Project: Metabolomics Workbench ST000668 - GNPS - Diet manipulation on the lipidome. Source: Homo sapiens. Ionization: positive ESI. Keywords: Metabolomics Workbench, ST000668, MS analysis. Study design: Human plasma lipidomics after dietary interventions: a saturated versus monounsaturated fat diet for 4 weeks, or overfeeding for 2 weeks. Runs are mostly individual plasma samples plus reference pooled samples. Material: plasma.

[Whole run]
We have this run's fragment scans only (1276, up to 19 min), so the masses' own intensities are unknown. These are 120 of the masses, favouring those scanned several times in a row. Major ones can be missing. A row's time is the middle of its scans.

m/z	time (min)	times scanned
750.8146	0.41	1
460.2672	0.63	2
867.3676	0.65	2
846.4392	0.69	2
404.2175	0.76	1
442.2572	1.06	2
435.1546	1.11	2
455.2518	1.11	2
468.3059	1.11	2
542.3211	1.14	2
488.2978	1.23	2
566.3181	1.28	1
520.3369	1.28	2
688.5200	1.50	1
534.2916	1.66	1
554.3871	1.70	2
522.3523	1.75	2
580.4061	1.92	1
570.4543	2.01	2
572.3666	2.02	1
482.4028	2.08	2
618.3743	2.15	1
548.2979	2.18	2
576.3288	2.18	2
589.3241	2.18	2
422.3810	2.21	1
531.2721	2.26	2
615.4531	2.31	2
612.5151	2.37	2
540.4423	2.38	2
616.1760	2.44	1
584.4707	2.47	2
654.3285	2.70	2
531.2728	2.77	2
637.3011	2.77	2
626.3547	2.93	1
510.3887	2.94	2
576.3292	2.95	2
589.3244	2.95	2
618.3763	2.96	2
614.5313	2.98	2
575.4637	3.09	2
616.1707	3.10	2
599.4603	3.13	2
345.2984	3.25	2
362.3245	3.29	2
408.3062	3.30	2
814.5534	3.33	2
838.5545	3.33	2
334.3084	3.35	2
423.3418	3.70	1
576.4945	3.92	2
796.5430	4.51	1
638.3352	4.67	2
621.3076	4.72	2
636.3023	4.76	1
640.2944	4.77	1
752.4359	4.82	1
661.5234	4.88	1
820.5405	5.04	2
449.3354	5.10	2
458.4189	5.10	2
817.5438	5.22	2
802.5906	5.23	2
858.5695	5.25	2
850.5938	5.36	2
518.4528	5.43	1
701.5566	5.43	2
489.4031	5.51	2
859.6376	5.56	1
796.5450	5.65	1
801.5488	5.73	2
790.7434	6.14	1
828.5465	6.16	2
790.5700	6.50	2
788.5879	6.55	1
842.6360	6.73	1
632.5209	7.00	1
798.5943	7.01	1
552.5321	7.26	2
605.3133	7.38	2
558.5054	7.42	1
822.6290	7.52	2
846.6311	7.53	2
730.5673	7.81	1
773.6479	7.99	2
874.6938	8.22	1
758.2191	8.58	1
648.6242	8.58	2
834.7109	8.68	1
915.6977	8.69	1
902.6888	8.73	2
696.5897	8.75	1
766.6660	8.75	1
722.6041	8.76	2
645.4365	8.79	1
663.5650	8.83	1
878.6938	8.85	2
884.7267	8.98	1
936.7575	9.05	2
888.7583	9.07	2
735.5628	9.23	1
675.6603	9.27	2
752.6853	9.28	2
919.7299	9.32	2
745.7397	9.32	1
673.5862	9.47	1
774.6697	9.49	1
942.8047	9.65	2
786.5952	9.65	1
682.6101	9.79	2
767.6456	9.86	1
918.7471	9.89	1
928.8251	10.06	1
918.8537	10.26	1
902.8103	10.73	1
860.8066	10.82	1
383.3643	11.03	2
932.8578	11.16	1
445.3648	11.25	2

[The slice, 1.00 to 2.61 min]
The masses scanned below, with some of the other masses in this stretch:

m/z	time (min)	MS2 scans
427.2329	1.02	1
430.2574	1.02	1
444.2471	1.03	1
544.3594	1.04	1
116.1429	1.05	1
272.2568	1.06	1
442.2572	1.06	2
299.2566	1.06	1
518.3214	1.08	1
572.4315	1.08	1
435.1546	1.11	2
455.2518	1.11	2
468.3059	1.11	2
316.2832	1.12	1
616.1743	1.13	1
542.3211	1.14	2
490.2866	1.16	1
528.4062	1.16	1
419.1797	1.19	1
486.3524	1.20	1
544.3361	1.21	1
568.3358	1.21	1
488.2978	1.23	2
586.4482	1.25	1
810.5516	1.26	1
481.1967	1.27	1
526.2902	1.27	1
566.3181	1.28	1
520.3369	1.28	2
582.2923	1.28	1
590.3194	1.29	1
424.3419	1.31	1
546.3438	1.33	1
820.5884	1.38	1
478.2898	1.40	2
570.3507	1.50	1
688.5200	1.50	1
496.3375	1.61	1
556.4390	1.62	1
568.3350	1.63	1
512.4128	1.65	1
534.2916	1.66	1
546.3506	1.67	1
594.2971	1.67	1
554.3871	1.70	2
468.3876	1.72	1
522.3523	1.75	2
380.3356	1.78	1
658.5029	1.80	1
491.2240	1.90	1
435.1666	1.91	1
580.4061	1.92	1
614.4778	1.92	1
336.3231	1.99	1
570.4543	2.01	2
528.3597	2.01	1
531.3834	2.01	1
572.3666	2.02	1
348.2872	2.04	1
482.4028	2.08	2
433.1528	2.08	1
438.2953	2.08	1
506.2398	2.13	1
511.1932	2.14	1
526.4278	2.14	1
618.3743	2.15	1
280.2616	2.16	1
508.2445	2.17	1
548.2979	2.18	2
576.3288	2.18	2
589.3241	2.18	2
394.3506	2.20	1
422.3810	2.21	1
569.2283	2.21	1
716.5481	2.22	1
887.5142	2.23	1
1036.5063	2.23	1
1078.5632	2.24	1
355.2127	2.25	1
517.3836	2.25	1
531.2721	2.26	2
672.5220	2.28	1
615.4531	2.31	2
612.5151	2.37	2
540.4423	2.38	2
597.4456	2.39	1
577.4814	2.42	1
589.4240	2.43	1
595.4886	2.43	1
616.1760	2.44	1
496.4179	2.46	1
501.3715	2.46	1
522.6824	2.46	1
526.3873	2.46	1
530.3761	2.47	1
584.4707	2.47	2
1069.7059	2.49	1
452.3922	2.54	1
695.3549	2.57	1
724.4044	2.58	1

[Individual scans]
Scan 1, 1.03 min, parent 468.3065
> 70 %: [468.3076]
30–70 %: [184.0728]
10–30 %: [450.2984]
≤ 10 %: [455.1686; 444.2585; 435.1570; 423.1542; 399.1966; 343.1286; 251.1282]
lysophosphatidylcholine; LPC 14:0; C22H46NO7P; [M+H]+. Branching and the place of the chain on the backbone are not determined.
Peaks: 468.3076 C22H47NO7P+ precursor; 450.2984 C22H45NO6P+ (H2O lost); 251.1282 C14H19O4+; 184.0728 C5H15NO4P+

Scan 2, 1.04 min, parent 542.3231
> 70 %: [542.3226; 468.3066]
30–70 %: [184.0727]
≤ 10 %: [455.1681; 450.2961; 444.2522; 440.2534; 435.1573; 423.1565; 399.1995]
Lipid: LPC 20:5 (C28H48NO7P, [M+H]+).
Peaks: 542.3226 C28H49NO7P+ precursor; 450.2961 C22H45NO6P+ (C6H4O lost); 440.2534 C23H39NO5P+; 184.0727 C5H15NO4P+

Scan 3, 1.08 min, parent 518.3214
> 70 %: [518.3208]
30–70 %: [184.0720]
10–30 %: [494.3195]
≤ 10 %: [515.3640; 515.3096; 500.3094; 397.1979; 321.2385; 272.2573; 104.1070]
Lipid: LPC 18:3 (C26H48NO7P, [M+H]+).
Peaks: 518.3208 C26H49NO7P+ precursor; 500.3094 C26H47NO6P+ (H2O lost); 272.2573 C16H34NO2+; 184.0720 C5H15NO4P+; 104.1070 C5H14NO+

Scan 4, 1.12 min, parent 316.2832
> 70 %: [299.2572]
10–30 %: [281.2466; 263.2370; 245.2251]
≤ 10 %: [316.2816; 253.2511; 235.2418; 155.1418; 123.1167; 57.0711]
The ion is C18H38NO3+. (p = 1.00).
Peaks: 316.2816 C18H38NO3+ precursor; 299.2572 C18H35O3+ (NH3 lost); 281.2466 C18H33O2+ (H2O + NH3 lost); 263.2370 C18H31O+ (2 H2O + NH3 lost); 245.2251 C18H29+; 235.2418 C17H31+; 123.1167 C9H15+

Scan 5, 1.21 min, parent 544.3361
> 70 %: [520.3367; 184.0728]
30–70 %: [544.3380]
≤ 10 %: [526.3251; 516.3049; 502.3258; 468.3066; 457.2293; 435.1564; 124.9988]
C28H51NO7P+; most likely C28H50NO7P as [M+H]+. No structure assigned. (p = 0.94). Likely class: Glycerophospholipids.
Peaks: 544.3380 C28H51NO7P+ precursor; 516.3049 C26H47NO7P+ (C2H4 lost); 468.3066 C22H47NO7P+ (C6H4 lost); 184.0728 C5H15NO4P+

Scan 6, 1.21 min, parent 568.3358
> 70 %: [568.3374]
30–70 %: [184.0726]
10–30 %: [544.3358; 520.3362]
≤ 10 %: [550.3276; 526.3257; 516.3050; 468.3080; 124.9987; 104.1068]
[M+H]+ of LPC 22:6, C30H50NO7P (rule-based lipid annotation). Double-bond position and branching are not determined.
Peaks: 568.3374 C30H51NO7P+ precursor; 550.3276 C30H49NO6P+ (H2O lost); 184.0726 C5H15NO4P+; 104.1068 C5H14NO+

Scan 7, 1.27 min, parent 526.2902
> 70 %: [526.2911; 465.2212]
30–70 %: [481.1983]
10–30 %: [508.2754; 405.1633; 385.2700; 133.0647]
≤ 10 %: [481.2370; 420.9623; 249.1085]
LPE 22:6, C27H44NO7P, [M+H]+; lysophosphatidylethanolamine by its class-specific fragments. The chain is known only by its carbons and double bonds.
Peaks: 526.2911 C27H45NO7P+ precursor; 133.0647 C9H9O+

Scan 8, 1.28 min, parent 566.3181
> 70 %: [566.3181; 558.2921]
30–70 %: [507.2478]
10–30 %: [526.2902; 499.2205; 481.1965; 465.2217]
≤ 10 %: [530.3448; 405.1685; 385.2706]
Appears at about the same time as scan 5, and together they fit one molecule, C28H50NO7P, as [M+H]+ there and [M+Na]+ here. The ion is then C28H50NNaO7P+.

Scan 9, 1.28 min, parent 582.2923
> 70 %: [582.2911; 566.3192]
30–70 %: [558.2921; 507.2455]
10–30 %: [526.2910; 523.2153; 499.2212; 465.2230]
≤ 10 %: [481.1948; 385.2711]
Comes out with scan 5, and together they fit one molecule, C28H50NO7P, as [M+H]+ there and [M+K]+ here. So this ion is probably C28H50KNO7P+.

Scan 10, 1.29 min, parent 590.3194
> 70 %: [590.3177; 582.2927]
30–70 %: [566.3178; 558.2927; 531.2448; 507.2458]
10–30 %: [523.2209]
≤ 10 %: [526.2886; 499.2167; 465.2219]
Appears at about the same time as scan 6, and the two masses fit one molecule, C30H50NO7P, as [M+H]+ there and [M+Na]+ here. That would make the ion C30H50NNaO7P+.

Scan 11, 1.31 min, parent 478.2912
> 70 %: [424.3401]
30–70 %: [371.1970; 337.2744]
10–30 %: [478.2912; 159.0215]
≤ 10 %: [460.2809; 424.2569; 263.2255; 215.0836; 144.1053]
[M+H]+ of LPE 18:2, C23H44NO7P (rule-based lipid annotation).
Peaks: 478.2912 C23H45NO7P+ precursor; 460.2809 C23H43NO6P+ (H2O lost); 337.2744 C21H37O3+; 215.0836 C10H16O3P+

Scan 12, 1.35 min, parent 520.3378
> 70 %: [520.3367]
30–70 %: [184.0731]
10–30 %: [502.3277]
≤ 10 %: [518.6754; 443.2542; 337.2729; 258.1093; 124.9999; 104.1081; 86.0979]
[M+H]+ of LPC 18:2, C26H50NO7P (rule-based lipid annotation). Double-bond position and branching are not determined.
Peaks: 520.3367 C26H51NO7P+ precursor; 502.3277 C26H49NO6P+ (H2O lost); 337.2729 C21H37O3+; 184.0731 C5H15NO4P+; 124.9999 C2H6O4P+

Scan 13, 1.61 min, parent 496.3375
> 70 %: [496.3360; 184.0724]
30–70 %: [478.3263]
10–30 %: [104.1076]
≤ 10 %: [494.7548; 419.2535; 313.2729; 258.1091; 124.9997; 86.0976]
Lipid: LPC 16:0 (C24H50NO7P, [M+H]+). The spectrum gives chain length, not branching or attachment site.
Peaks: 496.3360 C24H51NO7P+ precursor; 478.3263 C24H49NO6P+ (H2O lost); 419.2535 C21H40O6P+; 313.2729 C19H37O3+; 258.1091 C8H21NO6P+; 184.0724 C5H15NO4P+; 124.9997 C2H6O4P+; 104.1076 C5H14NO+

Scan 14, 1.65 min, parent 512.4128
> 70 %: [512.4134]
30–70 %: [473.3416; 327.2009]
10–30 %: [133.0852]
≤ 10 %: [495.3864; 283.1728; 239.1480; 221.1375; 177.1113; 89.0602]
C26H58NO8+; most likely C26H54O8 as [M+NH4]+. No structure assigned. (p = 0.95). Likely class: Organooxygen compounds.
Ranked candidates for C26H54O8 [M+NH4]+: Dodecylheptaglycol, CCCCCCCCCCCCOCCOCCOCCOCCOCCOCCOCCO 18%; CCCCCCCCCCC(C)OCCOCCOCCOCCOCCOCCOCCO (in silico) 7%; CCCCCCCC(CCCC)OCCOCCOCCOCCOCCOCCOCCO 6%; none of these 69%
Peaks: 512.4134 C26H58NO8+ precursor; 495.3864 C26H55O8+ (NH3 lost); 327.2009 C14H31O8+; 177.1113 C8H17O4+; 133.0852 C6H13O3+; 89.0602 C4H9O2+

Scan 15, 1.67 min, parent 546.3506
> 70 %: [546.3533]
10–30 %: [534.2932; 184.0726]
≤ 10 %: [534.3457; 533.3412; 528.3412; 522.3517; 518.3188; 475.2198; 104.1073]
Level 3: LPC 20:3 | C28H52NO7P | [M+H]+. The chain is known only by its carbons and double bonds.
Peaks: 546.3533 C28H53NO7P+ precursor; 528.3412 C28H51NO6P+ (H2O lost); 184.0726 C5H15NO4P+; 104.1073 C5H14NO+

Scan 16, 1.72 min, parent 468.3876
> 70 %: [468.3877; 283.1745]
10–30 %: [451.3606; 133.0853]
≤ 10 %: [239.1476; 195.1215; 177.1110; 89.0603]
C24H54NO7+; most likely C24H50O7 as [M+NH4]+. No structure assigned. (p = 0.98). Likely class: Organooxygen compounds.
Ranked candidates for C24H50O7 [M+NH4]+: Hexaethylene glycol monododecyl ether, CCCCCCCCCCCCOCCOCCOCCOCCOCCOCCO 45%; CCCCCCCCCCC(C)OCCOCCOCCOCCOCCOCCO (in silico) 4%; CCCCCCCC(CCCC)OCCOCCOCCOCCOCCOCCO 3%; none of these 48%
Peaks: 468.3877 C24H54NO7+ precursor; 451.3606 C24H51O7+ (NH3 lost); 283.1745 C12H27O7+

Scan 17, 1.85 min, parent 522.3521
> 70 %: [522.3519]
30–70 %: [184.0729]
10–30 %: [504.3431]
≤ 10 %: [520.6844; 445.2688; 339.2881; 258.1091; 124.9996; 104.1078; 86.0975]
Level 3: LPC 18:1 | C26H52NO7P | [M+H]+. The chain is known only by its carbons and double bonds.
Peaks: 522.3519 C26H53NO7P+ precursor; 504.3431 C26H51NO6P+ (H2O lost); 339.2881 C21H39O3+; 184.0729 C5H15NO4P+; 124.9996 C2H6O4P+

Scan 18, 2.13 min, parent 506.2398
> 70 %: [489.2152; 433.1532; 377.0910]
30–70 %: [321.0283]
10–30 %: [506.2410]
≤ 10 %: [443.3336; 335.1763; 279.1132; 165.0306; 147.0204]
C23H42NO7P2+; most likely C23H38O7P2 as [M+NH4]+. No structure assigned. (p = 0.81).
Ranked candidates for C23H38O7P2 [M+NH4]+: CC(C)(C)c1cc(C(C)(C)C)c(OP2OCC3(CO2)COP(=O)(O)OC3)c(C(C)(C)C)c1 (in silico) 18%; none of these 82%
Peaks: 506.2410 C23H42NO7P2+ precursor; 489.2152 C23H39O7P2+ (NH3 lost); 433.1532 C19H31O7P2+ (C4H11N lost); 377.0910 C15H23O7P2+; 335.1763 C19H28O3P+; 321.0283 C11H15O7P2+; 147.0204 C5H8O3P+

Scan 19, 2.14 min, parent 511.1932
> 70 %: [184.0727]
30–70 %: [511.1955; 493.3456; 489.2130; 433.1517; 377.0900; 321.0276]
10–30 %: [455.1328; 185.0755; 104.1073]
Appears at about the same time as scan 18, and together they fit one molecule, C23H38O7P2, as [M+NH4]+ there and [M+Na]+ here. Going by this scan only: Neutral losses: C4H8 to 455.1328. Small ions: 104.1073 C5H14NO+.

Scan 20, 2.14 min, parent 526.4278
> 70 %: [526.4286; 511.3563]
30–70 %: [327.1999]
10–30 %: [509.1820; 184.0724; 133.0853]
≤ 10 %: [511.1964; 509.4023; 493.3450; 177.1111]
C27H60NO8+; most likely C27H56O8 as [M+NH4]+. No structure assigned.

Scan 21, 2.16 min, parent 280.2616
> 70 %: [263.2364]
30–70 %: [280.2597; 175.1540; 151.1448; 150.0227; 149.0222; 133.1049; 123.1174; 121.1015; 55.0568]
Neutral losses: NH3 to 263.2364.

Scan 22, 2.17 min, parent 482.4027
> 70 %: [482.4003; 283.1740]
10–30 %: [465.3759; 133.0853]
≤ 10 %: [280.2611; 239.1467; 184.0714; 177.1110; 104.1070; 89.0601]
Neutral losses: NH3 to 465.3759. Small ions: 89.0601 C4H9O2+.

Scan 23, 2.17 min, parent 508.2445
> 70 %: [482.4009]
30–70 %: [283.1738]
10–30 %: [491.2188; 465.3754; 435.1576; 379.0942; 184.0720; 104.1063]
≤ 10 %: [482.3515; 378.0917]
Neutral losses: NH3 to 491.2188. Small ions: 104.1063 C5H14NO+.

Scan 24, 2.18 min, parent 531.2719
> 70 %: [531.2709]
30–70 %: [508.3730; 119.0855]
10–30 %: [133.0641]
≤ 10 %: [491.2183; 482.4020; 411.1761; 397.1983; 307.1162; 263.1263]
Best ion formula, uncertain: C33H39O6+. Another ion of the same compound would help confirm this. (p = 0.83).
Peaks: 531.2709 C33H39O6+ precursor; 397.1983 C24H29O5+; 307.1162 C16H19O6+; 263.1263 C15H19O4+; 133.0641 C9H9O+; 119.0855 C9H11+

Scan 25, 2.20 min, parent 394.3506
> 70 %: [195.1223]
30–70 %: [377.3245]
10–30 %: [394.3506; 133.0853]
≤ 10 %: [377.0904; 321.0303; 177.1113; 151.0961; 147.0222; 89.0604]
C21H48NO5+; most likely C21H44O5 as [M+NH4]+. No structure assigned. (p = 0.95). Likely class: Organooxygen compounds.
Ranked candidates for C21H44O5 [M+NH4]+: 2-[2-[2-(2-tridecoxyethoxy)ethoxy]ethoxy]ethanol, CCCCCCCCCCCCCOCCOCCOCCOCCO 26%; 2-[2-[2-[2-(11-methyldodecoxy)ethoxy]ethoxy]ethoxy]ethanol, CC(C)CCCCCCCCCCOCCOCCOCCOCCO 3%; none of these 71%
Peaks: 394.3506 C21H48NO5+ precursor; 377.3245 C21H45O5+ (NH3 lost); 195.1223 C8H19O5+

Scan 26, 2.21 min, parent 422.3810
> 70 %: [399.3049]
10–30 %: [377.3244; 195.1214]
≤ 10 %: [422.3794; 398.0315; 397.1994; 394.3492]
Best ion formula, uncertain: C23H52NO5+. A better scan would help confirm this. Some main peaks are unassigned, so the spectrum may be mixed.

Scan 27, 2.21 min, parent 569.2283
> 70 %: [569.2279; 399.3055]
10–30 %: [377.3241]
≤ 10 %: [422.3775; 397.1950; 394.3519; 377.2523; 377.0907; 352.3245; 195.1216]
Best ion formula, uncertain: C33H38KO6+. Another ion of the same compound would help confirm this. Some main peaks are unassigned, so the spectrum may be mixed.

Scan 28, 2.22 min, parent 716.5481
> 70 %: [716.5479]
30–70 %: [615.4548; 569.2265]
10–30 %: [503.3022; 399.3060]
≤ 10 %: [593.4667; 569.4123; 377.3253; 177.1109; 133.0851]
Best ion formula, uncertain: C36H78NO12+. A better scan would help confirm this.

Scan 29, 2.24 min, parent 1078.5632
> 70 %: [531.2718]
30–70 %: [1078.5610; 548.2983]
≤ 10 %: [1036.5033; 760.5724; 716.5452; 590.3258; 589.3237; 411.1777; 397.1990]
Best ion formula, uncertain: C66H80NO12+. Another ion of the same compound would help confirm this. Some main peaks are unassigned, so the spectrum may be mixed.

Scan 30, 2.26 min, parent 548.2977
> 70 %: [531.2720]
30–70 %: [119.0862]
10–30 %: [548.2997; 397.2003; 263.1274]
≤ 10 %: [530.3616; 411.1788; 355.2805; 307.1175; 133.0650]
C33H42NO6+; most likely C33H38O6 as [M+NH4]+. No structure assigned. (p = 0.90).
Peaks: 548.2997 C33H42NO6+ precursor; 531.2720 C33H39O6+ (NH3 lost); 411.1788 C24H27O6+; 397.2003 C24H29O5+; 307.1175 C16H19O6+; 263.1274 C15H19O4+; 133.0650 C9H9O+; 119.0862 C9H11+

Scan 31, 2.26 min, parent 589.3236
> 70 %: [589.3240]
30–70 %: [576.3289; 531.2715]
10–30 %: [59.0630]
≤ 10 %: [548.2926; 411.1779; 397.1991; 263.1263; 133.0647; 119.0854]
Best ion formula, uncertain: C35H45N2O6+. Another ion of the same compound would help confirm this. (p = 0.88).
Peaks: 589.3240 C35H45N2O6+ precursor; 531.2715 C33H39O6+ (C2H6N2 lost); 411.1779 C24H27O6+; 397.1991 C24H29O5+; 263.1263 C15H19O4+; 119.0854 C9H11+

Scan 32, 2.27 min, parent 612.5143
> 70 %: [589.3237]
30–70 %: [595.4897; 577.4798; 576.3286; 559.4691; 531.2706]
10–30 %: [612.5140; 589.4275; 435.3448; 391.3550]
C36H70NO6+; most likely C36H66O6 as [M+NH4]+. No structure assigned. Some main peaks are unassigned, so the spectrum may be mixed.

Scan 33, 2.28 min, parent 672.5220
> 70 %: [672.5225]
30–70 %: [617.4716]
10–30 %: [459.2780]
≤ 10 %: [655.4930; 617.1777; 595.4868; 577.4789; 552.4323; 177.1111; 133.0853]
C34H74NO11+; most likely C34H70O11 as [M+NH4]+. No structure assigned.

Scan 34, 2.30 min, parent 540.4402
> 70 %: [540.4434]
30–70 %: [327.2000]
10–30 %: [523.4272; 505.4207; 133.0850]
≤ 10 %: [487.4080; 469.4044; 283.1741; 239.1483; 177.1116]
C28H62NO8+; most likely C28H58O8 as [M+NH4]+. No structure assigned. (p = 0.84).
Ranked candidates for C28H58O8 [M+NH4]+: CCCCCCCCCCCCCCOCCOCCOCCOCCOCCOCCOCCO 26%; CCCCCCCCCCCCC(C)OCCOCCOCCOCCOCCOCCOCCO (in silico) 6%; none of these 68%
Peaks: 540.4434 C28H62NO8+ precursor; 327.2000 C14H31O8+; 283.1741 C12H27O7+; 239.1483 C10H23O6+

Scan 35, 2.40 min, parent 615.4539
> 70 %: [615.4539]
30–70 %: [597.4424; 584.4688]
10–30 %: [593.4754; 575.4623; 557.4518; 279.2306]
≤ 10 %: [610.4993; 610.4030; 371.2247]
Best ion formula, uncertain: C36H64NaO6+. Another ion of the same compound would help confirm this.

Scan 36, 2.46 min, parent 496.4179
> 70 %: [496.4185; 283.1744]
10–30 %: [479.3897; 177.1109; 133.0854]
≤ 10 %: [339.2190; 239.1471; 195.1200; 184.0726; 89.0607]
C26H58NO7+; most likely C26H54O7 as [M+NH4]+. No structure assigned. (p = 0.99). Likely class: Organooxygen compounds.
Peaks: 496.4185 C26H58NO7+ precursor; 283.1744 C12H27O7+

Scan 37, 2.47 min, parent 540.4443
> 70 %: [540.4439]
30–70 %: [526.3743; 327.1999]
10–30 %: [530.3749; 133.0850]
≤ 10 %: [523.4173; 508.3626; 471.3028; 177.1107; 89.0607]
C28H62NO8+; most likely C28H58O8 as [M+NH4]+. No structure assigned.

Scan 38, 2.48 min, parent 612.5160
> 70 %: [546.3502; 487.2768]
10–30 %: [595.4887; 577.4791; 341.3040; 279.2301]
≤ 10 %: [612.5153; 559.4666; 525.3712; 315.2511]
Best ion formula, uncertain: C36H70NO6+. A better scan would help confirm this. Some main peaks are unassigned, so the spectrum may be mixed.

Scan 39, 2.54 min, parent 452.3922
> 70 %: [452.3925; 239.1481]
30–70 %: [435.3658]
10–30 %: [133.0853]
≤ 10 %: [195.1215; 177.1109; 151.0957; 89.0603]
C24H54NO6+; most likely C24H50O6 as [M+NH4]+. No structure assigned. (p = 0.98). Likely class: Organooxygen compounds.
Ranked candidates for C24H50O6 [M+NH4]+: CCCCCCCCCCCCCCOCCOCCOCCOCCOCCO 43%; CCCCCCCCCCCCC(C)OCCOCCOCCOCCOCCO (in silico) 5%; none of these 52%
Peaks: 452.3925 C24H54NO6+ precursor; 435.3658 C24H51O6+ (NH3 lost); 239.1481 C10H23O6+

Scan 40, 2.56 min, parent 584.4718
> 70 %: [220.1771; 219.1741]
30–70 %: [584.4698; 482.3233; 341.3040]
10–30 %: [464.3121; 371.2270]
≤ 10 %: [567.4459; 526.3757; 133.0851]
Best ion formula, uncertain: C30H66NO9+. A better scan would help confirm this.

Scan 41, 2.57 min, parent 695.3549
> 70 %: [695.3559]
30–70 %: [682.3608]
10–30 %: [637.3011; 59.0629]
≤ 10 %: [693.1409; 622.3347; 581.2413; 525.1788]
Best ion formula, uncertain: C35H57N2O8P2+. Another ion of the same compound would help confirm this.

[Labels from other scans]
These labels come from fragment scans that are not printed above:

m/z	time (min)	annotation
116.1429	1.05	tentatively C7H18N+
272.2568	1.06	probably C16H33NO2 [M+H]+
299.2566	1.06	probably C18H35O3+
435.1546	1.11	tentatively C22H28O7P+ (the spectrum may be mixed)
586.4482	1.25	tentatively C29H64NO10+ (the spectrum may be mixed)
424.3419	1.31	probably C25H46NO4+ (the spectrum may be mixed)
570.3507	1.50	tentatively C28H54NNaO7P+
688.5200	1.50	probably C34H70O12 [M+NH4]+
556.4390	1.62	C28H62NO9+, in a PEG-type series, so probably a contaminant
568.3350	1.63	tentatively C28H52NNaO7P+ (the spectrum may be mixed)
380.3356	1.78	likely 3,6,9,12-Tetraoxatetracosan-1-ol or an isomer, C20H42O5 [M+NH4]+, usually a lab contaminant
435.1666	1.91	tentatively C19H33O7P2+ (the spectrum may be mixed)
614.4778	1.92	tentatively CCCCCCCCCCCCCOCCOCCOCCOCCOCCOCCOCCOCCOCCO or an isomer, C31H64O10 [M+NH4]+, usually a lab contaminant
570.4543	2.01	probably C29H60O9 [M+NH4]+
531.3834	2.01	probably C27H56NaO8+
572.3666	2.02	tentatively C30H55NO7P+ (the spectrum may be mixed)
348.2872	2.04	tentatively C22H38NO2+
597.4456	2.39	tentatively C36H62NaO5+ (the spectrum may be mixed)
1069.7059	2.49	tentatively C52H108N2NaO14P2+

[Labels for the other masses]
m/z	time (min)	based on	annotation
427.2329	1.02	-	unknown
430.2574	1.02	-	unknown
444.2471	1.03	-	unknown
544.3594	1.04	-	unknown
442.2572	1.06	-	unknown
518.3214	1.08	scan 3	LPC 18:3, C26H48NO7P [M+H]+
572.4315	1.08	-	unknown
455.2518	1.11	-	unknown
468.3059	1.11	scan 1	LPC 14:0, C22H46NO7P [M+H]+
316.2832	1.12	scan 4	C18H38NO3+
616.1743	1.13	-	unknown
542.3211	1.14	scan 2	LPC 20:5, C28H48NO7P [M+H]+
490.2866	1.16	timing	probably [M+Na]+ of the molecule that gives 468.3059 (LPC 14:0)
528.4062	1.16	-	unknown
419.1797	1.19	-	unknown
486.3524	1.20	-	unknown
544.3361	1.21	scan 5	probably C28H50NO7P [M+H]+
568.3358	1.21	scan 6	LPC 22:6, C30H50NO7P [M+H]+
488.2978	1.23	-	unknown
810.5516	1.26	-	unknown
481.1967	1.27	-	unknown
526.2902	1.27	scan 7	LPE 22:6, C27H44NO7P [M+H]+
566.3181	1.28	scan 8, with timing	probably [M+Na]+ of the molecule that gives 544.3361 (C28H50NO7P)
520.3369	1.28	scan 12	LPC 18:2, C26H50NO7P [M+H]+
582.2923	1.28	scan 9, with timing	probably [M+K]+ of the molecule that gives 544.3361 (C28H50NO7P)
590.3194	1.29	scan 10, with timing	probably [M+Na]+ of the molecule that gives 568.3358 (LPC 22:6)
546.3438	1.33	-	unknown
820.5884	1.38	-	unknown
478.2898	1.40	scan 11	LPE 18:2, C23H44NO7P [M+H]+
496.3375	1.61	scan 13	LPC 16:0, C24H50NO7P [M+H]+
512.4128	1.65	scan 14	probably C26H54O8 [M+NH4]+, in a PEG-type series, so probably a contaminant
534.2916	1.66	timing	probably [M+K]+ of the molecule that gives 496.3375 (LPC 16:0)
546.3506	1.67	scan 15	LPC 20:3, C28H52NO7P [M+H]+
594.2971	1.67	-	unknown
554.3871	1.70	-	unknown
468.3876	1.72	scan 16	probably C24H50O7 [M+NH4]+, in a PEG-type series, so probably a contaminant
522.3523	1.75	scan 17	LPC 18:1, C26H52NO7P [M+H]+
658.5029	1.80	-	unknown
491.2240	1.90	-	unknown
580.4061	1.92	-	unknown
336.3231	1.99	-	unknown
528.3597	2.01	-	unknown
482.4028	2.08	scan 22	unknown
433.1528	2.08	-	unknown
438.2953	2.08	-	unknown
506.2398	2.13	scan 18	probably C23H38O7P2 [M+NH4]+
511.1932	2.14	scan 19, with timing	probably [M+Na]+ of the molecule that gives 506.2398 (C23H38O7P2)
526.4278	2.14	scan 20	probably C27H56O8 [M+NH4]+
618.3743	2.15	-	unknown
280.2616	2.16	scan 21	unknown
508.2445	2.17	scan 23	unknown
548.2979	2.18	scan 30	probably C33H38O6 [M+NH4]+
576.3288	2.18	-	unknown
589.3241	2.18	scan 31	tentatively C35H45N2O6+
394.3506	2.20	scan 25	probably C21H44O5 [M+NH4]+
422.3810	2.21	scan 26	tentatively C23H52NO5+ (the spectrum may be mixed)
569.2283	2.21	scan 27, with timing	probably [M+K]+ of the molecule that gives 548.2979 (C33H38O6)
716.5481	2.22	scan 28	tentatively C36H78NO12+
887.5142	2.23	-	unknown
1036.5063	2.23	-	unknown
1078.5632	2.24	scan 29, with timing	probably [2M+NH4]+ of the molecule that gives 548.2979 (C33H38O6)
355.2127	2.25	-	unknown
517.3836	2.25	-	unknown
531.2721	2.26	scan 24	tentatively C33H39O6+
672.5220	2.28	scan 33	probably C34H70O11 [M+NH4]+
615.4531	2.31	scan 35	tentatively C36H64NaO6+
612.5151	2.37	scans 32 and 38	probably C36H66O6 [M+NH4]+ (the spectrum may be mixed)
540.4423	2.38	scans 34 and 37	probably C28H58O8 [M+NH4]+
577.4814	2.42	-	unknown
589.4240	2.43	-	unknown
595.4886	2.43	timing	probably [M+H]+ of the molecule that gives 612.5151 (C36H66O6)
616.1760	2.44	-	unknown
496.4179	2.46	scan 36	probably C26H54O7 [M+NH4]+
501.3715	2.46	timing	probably [M+Na]+ of the molecule that gives 496.4179 (C26H54O7)
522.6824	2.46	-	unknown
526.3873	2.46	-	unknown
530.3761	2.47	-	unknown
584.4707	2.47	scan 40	tentatively C30H66NO9+
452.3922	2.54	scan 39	probably C24H50O6 [M+NH4]+
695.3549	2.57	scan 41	tentatively C35H57N2O8P2+
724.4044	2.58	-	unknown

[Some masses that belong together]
- At 1.11 min, 2 masses probably come from one molecule, LPC 14:0 (C22H46NO7P): 468.3059 [M+H]+ and 490.2866 [M+Na]+.
- At 1.21 min, 3 masses probably come from one molecule, C28H50NO7P: 544.3361 [M+H]+, 566.3181 [M+Na]+ and 582.2923 [M+K]+.
- At 1.21 min, 2 masses probably come from one molecule, LPC 22:6 (C30H50NO7P): 568.3358 [M+H]+ and 590.3194 [M+Na]+.
- At 1.61 min, 2 masses probably come from one molecule, LPC 16:0 (C24H50NO7P): 496.3375 [M+H]+ and 534.2916 [M+K]+.
- At 2.13 min, 2 masses probably come from one molecule, C23H38O7P2: 506.2398 [M+NH4]+ and 511.1932 [M+Na]+.
- At 2.18 min, 3 masses probably come from one molecule, C33H38O6: 548.2979 [M+NH4]+, 569.2283 [M+K]+ and 1078.5632 [2M+NH4]+.
- At 2.37 min, 2 masses probably come from one molecule, C36H66O6: 612.5151 [M+NH4]+ and 595.4886 [M+H]+.
- At 2.46 min, 2 masses probably come from one molecule, C26H54O7: 496.4179 [M+NH4]+ and 501.3715 [M+Na]+.